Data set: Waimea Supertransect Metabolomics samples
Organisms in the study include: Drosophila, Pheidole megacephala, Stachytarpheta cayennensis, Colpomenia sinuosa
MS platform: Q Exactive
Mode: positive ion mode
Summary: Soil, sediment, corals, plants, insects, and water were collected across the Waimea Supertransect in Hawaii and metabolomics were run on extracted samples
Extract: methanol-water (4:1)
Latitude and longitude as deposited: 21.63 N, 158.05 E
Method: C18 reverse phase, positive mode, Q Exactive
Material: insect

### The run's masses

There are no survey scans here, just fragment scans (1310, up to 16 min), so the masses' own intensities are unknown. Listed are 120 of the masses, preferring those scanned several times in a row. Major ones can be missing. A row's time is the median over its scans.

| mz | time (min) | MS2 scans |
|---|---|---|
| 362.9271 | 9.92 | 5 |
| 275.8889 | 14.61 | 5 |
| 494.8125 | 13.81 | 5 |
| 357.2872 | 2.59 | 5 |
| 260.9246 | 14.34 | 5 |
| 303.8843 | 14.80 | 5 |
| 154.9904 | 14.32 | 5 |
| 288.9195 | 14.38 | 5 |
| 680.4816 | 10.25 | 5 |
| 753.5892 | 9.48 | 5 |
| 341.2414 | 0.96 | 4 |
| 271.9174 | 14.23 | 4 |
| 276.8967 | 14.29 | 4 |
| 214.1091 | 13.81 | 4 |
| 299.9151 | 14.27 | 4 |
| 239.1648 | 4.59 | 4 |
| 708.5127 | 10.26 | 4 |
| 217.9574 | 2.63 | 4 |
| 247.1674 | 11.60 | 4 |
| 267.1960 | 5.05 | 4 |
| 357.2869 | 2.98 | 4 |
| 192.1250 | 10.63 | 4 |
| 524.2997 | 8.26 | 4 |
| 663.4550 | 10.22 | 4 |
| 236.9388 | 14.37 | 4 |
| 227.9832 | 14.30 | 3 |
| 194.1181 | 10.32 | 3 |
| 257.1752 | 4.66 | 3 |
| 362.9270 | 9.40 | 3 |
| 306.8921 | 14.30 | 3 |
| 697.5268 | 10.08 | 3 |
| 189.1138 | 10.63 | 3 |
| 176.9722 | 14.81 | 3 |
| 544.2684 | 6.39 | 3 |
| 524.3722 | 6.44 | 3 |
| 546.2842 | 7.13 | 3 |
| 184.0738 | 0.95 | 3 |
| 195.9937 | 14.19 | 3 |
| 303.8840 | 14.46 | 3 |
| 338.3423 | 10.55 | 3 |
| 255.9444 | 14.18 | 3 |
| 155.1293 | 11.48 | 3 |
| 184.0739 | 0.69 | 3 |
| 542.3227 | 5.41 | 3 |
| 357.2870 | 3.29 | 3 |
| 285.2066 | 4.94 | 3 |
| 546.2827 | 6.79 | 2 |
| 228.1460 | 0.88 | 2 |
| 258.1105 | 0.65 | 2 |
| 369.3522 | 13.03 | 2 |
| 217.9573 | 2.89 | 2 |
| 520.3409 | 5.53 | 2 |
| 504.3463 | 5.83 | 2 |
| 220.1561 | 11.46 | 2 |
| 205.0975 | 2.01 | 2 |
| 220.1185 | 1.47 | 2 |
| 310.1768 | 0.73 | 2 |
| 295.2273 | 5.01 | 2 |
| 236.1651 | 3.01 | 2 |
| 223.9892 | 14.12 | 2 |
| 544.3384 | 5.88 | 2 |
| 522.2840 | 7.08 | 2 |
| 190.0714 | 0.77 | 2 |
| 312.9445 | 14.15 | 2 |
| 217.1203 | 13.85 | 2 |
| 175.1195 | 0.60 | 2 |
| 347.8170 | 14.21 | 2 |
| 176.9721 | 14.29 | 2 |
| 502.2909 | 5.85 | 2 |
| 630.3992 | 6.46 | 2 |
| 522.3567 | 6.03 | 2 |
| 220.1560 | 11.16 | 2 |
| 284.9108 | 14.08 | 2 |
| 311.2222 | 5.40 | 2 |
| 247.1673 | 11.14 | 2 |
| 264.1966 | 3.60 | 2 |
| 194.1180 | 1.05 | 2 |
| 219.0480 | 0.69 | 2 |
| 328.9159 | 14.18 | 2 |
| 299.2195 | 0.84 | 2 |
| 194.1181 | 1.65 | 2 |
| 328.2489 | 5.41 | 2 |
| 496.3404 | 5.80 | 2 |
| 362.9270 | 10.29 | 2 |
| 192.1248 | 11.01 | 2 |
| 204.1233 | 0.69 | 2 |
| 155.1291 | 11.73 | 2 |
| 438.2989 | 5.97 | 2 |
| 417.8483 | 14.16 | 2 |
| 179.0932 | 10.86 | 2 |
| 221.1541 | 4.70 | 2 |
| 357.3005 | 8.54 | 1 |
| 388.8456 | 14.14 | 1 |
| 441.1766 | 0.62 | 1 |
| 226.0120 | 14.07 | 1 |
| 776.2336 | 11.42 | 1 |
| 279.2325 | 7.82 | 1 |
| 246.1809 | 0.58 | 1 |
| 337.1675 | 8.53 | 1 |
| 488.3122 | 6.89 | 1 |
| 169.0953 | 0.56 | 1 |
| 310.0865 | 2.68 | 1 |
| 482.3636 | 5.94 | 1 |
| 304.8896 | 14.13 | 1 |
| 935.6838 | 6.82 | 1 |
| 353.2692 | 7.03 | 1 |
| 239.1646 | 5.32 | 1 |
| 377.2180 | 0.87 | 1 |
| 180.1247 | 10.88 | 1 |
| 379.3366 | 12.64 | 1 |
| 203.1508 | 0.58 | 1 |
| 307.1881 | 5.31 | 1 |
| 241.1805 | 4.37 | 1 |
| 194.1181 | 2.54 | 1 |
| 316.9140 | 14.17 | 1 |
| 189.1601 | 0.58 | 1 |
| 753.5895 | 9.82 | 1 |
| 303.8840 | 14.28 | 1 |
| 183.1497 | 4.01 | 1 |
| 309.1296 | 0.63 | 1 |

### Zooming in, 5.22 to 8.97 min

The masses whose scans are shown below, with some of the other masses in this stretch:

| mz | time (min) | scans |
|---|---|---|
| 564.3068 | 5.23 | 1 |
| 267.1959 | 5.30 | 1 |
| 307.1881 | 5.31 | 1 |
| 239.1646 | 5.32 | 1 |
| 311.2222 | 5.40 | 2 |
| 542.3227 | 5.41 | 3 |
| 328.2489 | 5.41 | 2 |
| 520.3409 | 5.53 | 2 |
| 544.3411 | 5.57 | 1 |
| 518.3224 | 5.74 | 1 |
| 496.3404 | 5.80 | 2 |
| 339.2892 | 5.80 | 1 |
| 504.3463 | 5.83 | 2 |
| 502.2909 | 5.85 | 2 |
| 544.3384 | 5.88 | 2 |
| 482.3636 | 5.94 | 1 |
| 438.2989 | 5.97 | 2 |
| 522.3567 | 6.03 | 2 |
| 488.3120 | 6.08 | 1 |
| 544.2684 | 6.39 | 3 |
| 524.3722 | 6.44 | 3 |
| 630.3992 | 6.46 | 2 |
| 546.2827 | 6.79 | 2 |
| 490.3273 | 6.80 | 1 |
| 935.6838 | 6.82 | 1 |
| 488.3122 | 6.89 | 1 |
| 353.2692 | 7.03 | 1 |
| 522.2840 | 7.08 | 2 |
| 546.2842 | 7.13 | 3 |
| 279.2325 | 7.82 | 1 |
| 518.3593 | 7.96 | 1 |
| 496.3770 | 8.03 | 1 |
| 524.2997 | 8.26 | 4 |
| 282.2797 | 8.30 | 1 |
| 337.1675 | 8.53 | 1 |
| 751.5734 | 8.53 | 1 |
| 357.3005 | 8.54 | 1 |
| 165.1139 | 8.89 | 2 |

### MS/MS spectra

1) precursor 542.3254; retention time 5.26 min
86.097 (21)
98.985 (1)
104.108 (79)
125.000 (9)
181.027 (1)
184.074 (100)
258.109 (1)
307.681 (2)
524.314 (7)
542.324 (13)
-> Level 3: LPC 20:5 | C28H48NO7P | [M+H]+. The chain is known only by its carbons and double bonds.
Peak formulas, by exact mass: 86.097 C5H12N+; 104.108 C5H14NO+; 125.000 C2H6O4P+; 184.074 C5H15NO4P+; 542.324 C28H49NO7P+ precursor

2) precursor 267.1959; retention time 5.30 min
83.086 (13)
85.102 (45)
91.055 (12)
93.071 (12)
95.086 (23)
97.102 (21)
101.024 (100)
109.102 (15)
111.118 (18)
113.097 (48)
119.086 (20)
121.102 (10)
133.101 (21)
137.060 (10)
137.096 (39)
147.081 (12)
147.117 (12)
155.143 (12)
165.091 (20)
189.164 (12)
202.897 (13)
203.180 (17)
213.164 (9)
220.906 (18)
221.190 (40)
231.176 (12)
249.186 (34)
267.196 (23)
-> Composition C16H27O3+; not identified further. Confidence 0.99.
Peak formulas, by exact mass: 83.086 C6H11+ loss of C10H16O3; 85.102 C6H13+ loss of C10H14O3; 91.055 C7H7+ loss of C9H20O3; 93.071 C7H9+ loss of C9H18O3; 95.086 C7H11+ loss of C9H16O3; 97.102 C7H13+ loss of C9H14O3; 101.024 C4H5O3+ loss of C12H22; 109.102 C8H13+ loss of C8H14O3; 111.118 C8H15+ loss of C8H12O3; 113.097 C7H13O+ loss of C9H14O2; 119.086 C9H11+ loss of C7H16O3; 121.102 C9H13+ loss of C7H14O3; 133.101 C10H13+ loss of C6H14O3; 137.060 C8H9O2+ loss of C8H18O; 137.096 C9H13O+ loss of C7H14O2; 147.117 C11H15+ loss of C5H12O3; 155.143 C10H19O+ loss of C6H8O2; 165.091 C10H13O2+ loss of C6H14O; 189.164 C14H21+ loss of C2H6O3; 203.180 C15H23+ loss of CH2O2 + H2O; 213.164 C16H21+ loss of 3 H2O; 221.190 C15H25O+ loss of CH2O2; 231.176 C16H23O+ loss of 2 H2O; 249.186 C16H25O2+ loss of H2O; 267.196 C16H27O3+ precursor

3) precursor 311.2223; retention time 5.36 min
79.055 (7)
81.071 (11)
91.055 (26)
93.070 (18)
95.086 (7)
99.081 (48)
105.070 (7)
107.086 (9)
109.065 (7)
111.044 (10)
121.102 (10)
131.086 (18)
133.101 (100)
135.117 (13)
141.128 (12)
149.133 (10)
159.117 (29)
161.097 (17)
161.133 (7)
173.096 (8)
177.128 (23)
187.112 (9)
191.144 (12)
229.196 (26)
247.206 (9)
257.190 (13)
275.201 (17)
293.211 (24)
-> Composition C18H31O4+; not identified further. Confidence 1.00.
Peak formulas, by exact mass: 79.055 C6H7+; 81.071 C6H9+; 91.055 C7H7+; 93.070 C7H9+; 95.086 C7H11+; 99.081 C6H11O+; 105.070 C8H9+; 107.086 C8H11+; 109.065 C7H9O+; 111.044 C6H7O2+; 121.102 C9H13+ loss of C9H18O4; 131.086 C10H11+; 133.101 C10H13+ loss of C8H18O4; 135.117 C10H15+ loss of C8H16O4; 141.128 C9H17O+ loss of C9H14O3; 149.133 C11H17+ loss of C7H14O4; 159.117 C12H15+; 161.097 C11H13O+; 161.133 C12H17+ loss of C6H14O4; 177.128 C12H17O+ loss of C6H14O3; 191.144 C13H19O+ loss of C5H12O3; 229.196 C17H25+; 275.201 C18H27O2+ loss of 2 H2O

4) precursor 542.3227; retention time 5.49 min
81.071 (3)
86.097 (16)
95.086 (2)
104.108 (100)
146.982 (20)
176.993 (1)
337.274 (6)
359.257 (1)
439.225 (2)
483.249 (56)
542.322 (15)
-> C26H50NNaO7P+; most likely C26H50NO7P as [M+Na]+. No structure assigned. Confidence 0.99. Class: Glycerophospholipids.
Peak formulas, by exact mass: 86.097 C5H12N+; 104.108 C5H14NO+; 146.982 C2H5NaO4P+; 337.274 C19H38NaO3+; 542.322 C26H50NNaO7P+ precursor

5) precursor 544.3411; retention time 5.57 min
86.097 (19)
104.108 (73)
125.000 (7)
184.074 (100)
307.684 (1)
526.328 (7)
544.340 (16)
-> Level 3: LPC 20:4 | C28H50NO7P | [M+H]+. The chain is known only by its carbons and double bonds.
Peak formulas, by exact mass: 86.097 C5H12N+; 104.108 C5H14NO+; 125.000 C2H6O4P+; 184.074 C5H15NO4P+; 544.340 C28H51NO7P+ precursor

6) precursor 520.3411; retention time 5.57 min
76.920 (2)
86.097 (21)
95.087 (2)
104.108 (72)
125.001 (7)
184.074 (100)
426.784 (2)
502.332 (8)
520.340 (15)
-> Lipid: LPC 18:2 (C26H50NO7P, [M+H]+). Double-bond position and branching are not determined.
Peak formulas, by exact mass: 86.097 C5H12N+; 104.108 C5H14NO+; 125.001 C2H6O4P+; 184.074 C5H15NO4P+; 502.332 C26H49NO6P+ loss of H2O; 520.340 C26H51NO7P+ precursor

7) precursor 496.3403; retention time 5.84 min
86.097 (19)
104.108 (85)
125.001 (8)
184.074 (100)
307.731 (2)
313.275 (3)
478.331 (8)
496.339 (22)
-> LPC 16:0, C24H50NO7P, [M+H]+; lysophosphatidylcholine by its class-specific fragments.
Peak formulas, by exact mass: 86.097 C5H12N+; 104.108 C5H14NO+; 125.001 C2H6O4P+; 184.074 C5H15NO4P+; 478.331 C24H49NO6P+ loss of H2O; 496.339 C24H51NO7P+ precursor

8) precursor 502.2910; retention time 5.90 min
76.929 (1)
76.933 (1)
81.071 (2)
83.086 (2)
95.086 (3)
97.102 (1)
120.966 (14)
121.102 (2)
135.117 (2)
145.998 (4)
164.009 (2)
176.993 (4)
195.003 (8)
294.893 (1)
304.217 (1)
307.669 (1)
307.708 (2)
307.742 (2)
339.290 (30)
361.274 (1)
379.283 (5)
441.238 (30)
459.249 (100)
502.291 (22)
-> [M+Na]+ of LPE 18:1, C23H46NO7P; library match, given at the level the spectrum supports. The chain is known only by its carbons and double bonds.
Peak formulas, by exact mass: 145.998 C2H6NNaO3P+; 164.009 C2H8NNaO4P+; 176.993 C3H7NaO5P+; 195.003 C3H9NaO6P+; 339.290 C19H40NaO3+ loss of C4H6NO4P; 361.274 C21H38NaO3+ loss of C2H8NO4P; 379.283 C21H40NaO4+ loss of C2H6NO3P; 502.291 C23H46NNaO7P+ precursor

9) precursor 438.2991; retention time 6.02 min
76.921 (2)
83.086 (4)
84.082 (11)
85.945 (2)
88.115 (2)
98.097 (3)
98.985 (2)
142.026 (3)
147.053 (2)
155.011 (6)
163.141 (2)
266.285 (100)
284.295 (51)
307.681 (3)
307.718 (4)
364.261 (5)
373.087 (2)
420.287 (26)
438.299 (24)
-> Lipid LPE O-16:1 (C21H44NO6P, [M+H]+); chains and positions are not fixed. Confidence 0.92.
Peak formulas, by exact mass: 83.086 C6H11+; 84.082 C5H10N+; 155.011 C3H8O5P+; 266.285 C18H36N+ loss of C3H9O6P; 438.299 C21H45NO6P+ precursor

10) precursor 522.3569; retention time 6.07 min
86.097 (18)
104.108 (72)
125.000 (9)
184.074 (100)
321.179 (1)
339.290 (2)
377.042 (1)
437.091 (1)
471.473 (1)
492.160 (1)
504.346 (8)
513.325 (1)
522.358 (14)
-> LPC 18:1, C26H52NO7P, [M+H]+; lysophosphatidylcholine by its class-specific fragments.
Peak formulas, by exact mass: 86.097 C5H12N+; 104.108 C5H14NO+; 125.000 C2H6O4P+; 184.074 C5H15NO4P+; 504.346 C26H51NO6P+ loss of H2O; 522.358 C26H53NO7P+ precursor

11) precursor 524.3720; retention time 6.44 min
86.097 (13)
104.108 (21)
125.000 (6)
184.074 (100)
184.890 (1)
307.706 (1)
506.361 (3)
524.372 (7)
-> [M+H]+ of LPC 18:0, C26H54NO7P (rule-based lipid annotation). The spectrum gives chain length, not branching or attachment site.
Peak formulas, by exact mass: 86.097 C5H12N+; 104.108 C5H14NO+; 125.000 C2H6O4P+; 184.074 C5H15NO4P+; 524.372 C26H55NO7P+ precursor

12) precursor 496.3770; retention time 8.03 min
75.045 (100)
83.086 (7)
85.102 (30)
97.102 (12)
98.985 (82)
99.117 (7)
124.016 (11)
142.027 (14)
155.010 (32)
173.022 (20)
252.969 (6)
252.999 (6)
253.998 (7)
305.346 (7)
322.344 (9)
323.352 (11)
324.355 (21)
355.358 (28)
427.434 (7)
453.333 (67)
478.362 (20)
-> Tentatively the lipid LPE O-20:0 (C25H54NO6P, [M+H]+). Confidence 0.56.
Peak formulas, by exact mass: 75.045 C3H7O2+; 83.086 C6H11+; 85.102 C6H13+; 97.102 C7H13+; 98.985 H4O4P+; 99.117 C7H15+; 124.016 C2H7NO3P+; 142.027 C2H9NO4P+; 155.010 C3H8O5P+; 173.022 C3H10O6P+; 355.358 C23H47O2+ loss of C2H8NO4P

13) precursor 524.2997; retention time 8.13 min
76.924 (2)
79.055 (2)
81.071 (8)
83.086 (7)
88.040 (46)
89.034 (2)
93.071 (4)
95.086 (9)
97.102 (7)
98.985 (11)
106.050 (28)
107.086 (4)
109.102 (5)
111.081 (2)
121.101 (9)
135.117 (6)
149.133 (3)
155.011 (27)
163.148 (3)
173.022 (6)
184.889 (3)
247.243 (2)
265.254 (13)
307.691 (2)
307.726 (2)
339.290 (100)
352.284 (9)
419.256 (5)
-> [M+H]+ of C24H46NO9P. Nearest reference: LPS 18:1; the fit is partial.
Peak formulas, by exact mass: 81.071 C6H9+; 88.040 C3H6NO2+; 93.071 C7H9+; 98.985 H4O4P+; 106.050 C3H8NO3+; 109.102 C8H13+; 121.101 C9H13+; 155.011 C3H8O5P+; 173.022 C3H10O6P+; 265.254 C18H33O+; 339.290 C21H39O3+ loss of C3H8NO6P

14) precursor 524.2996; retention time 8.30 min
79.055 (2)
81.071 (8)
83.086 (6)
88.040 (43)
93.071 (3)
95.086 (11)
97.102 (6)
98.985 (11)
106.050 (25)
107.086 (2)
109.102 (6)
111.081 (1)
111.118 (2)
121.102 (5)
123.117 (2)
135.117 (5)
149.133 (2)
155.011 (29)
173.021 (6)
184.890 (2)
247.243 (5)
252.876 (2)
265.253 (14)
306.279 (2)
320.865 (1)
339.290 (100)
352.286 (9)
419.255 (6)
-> Level 3: C24H46NO9P | [M+H]+ | LPS 18:1 or isomer. Double-bond position and branching are not determined.
Peak formulas, by exact mass: 81.071 C6H9+; 88.040 C3H6NO2+; 93.071 C7H9+; 98.985 H4O4P+; 106.050 C3H8NO3+; 109.102 C8H13+; 121.102 C9H13+; 155.011 C3H8O5P+; 173.021 C3H10O6P+; 265.253 C18H33O+; 339.290 C21H39O3+ loss of C3H8NO6P; 352.286 C21H38NO3+ loss of C3H9O6P

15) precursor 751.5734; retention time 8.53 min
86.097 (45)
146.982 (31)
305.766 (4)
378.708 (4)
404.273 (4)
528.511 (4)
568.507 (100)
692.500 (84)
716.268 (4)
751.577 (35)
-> Composition C41H81N2NaO6P+; not identified further.

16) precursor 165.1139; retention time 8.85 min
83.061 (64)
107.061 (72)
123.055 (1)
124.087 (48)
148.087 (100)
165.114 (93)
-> Composition C8H13N4+; not identified further. Confidence 1.00.
Peak formulas, by exact mass: 83.061 C4H7N2+ loss of C4H6N2; 107.061 C6H7N2+ loss of C2H6N2; 124.087 C6H10N3+ loss of C2H3N; 148.087 C8H10N3+ loss of NH3; 165.114 C8H13N4+ precursor

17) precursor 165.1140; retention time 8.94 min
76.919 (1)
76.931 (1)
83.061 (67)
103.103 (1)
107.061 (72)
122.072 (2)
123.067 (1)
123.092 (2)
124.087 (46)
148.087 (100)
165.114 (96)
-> Composition C8H13N4+; not identified further. Confidence 1.00.
Peak formulas, by exact mass: 83.061 C4H7N2+ loss of C4H6N2; 107.061 C6H7N2+ loss of C2H6N2; 124.087 C6H10N3+ loss of C2H3N; 148.087 C8H10N3+ loss of NH3; 165.114 C8H13N4+ precursor

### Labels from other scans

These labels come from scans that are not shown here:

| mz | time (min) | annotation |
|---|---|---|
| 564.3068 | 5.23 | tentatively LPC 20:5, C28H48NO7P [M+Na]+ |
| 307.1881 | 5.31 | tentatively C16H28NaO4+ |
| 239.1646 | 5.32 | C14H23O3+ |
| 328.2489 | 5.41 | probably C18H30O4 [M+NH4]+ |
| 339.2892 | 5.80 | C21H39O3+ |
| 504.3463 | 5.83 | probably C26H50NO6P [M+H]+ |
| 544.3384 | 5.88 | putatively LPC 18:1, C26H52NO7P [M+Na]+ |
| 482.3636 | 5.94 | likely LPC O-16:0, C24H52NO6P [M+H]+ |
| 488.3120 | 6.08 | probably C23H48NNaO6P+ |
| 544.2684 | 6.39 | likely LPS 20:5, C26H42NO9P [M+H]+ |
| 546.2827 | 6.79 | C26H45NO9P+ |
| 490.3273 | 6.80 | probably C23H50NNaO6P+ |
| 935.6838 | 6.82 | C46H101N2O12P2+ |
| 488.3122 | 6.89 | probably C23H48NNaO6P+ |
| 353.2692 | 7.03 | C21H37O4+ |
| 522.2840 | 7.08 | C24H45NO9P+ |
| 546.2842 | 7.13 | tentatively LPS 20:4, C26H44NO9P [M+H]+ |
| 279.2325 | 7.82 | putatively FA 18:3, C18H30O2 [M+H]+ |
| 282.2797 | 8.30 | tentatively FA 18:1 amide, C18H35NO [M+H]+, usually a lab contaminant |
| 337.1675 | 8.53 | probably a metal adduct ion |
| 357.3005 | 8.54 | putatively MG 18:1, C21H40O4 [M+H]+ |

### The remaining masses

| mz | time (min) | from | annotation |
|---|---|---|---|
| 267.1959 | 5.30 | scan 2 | C16H27O3+ |
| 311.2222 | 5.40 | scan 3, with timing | probably [M+H]+ of the molecule that gives 328.2489 (C18H30O4) |
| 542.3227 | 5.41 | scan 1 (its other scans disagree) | LPC 20:5, C28H48NO7P [M+H]+ |
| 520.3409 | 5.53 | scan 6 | LPC 18:2, C26H50NO7P [M+H]+ |
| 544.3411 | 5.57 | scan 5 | LPC 20:4, C28H50NO7P [M+H]+ |
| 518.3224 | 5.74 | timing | probably [M+Na]+ of the molecule that gives 496.3404 (LPC 16:0) |
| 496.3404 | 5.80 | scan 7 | LPC 16:0, C24H50NO7P [M+H]+ |
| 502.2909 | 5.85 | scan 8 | putatively LPE 18:1, C23H46NO7P [M+Na]+ |
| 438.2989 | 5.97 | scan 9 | LPE O-16:1, C21H44NO6P [M+H]+ |
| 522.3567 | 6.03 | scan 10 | LPC 18:1, C26H52NO7P [M+H]+ |
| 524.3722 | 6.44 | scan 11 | LPC 18:0, C26H54NO7P [M+H]+ |
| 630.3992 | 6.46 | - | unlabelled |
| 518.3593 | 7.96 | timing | probably [M+Na]+ of the molecule that gives 496.3770 (tentatively LPE O-20:0) |
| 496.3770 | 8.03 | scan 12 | tentatively LPE O-20:0, C25H54NO6P [M+H]+ |
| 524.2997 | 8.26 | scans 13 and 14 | tentatively LPS 18:1 or an isomer, C24H46NO9P [M+H]+ |
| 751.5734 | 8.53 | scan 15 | probably C41H81N2NaO6P+ |
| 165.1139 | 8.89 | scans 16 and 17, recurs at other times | C8H13N4+ (perhaps background, or a peak's tail) |

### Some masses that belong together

- At 5.41 min, 2 masses probably come from one molecule, C18H30O4: 328.2489 [M+NH4]+ and 311.2222 [M+H]+.
- At 5.80 min, 2 masses probably come from one molecule, LPC 16:0 (C24H50NO7P): 496.3404 [M+H]+ and 518.3224 [M+Na]+.
- At 8.03 min, 2 masses probably come from one molecule, tentatively LPE O-20:0 (C25H54NO6P): 496.3770 [M+H]+ and 518.3593 [M+Na]+.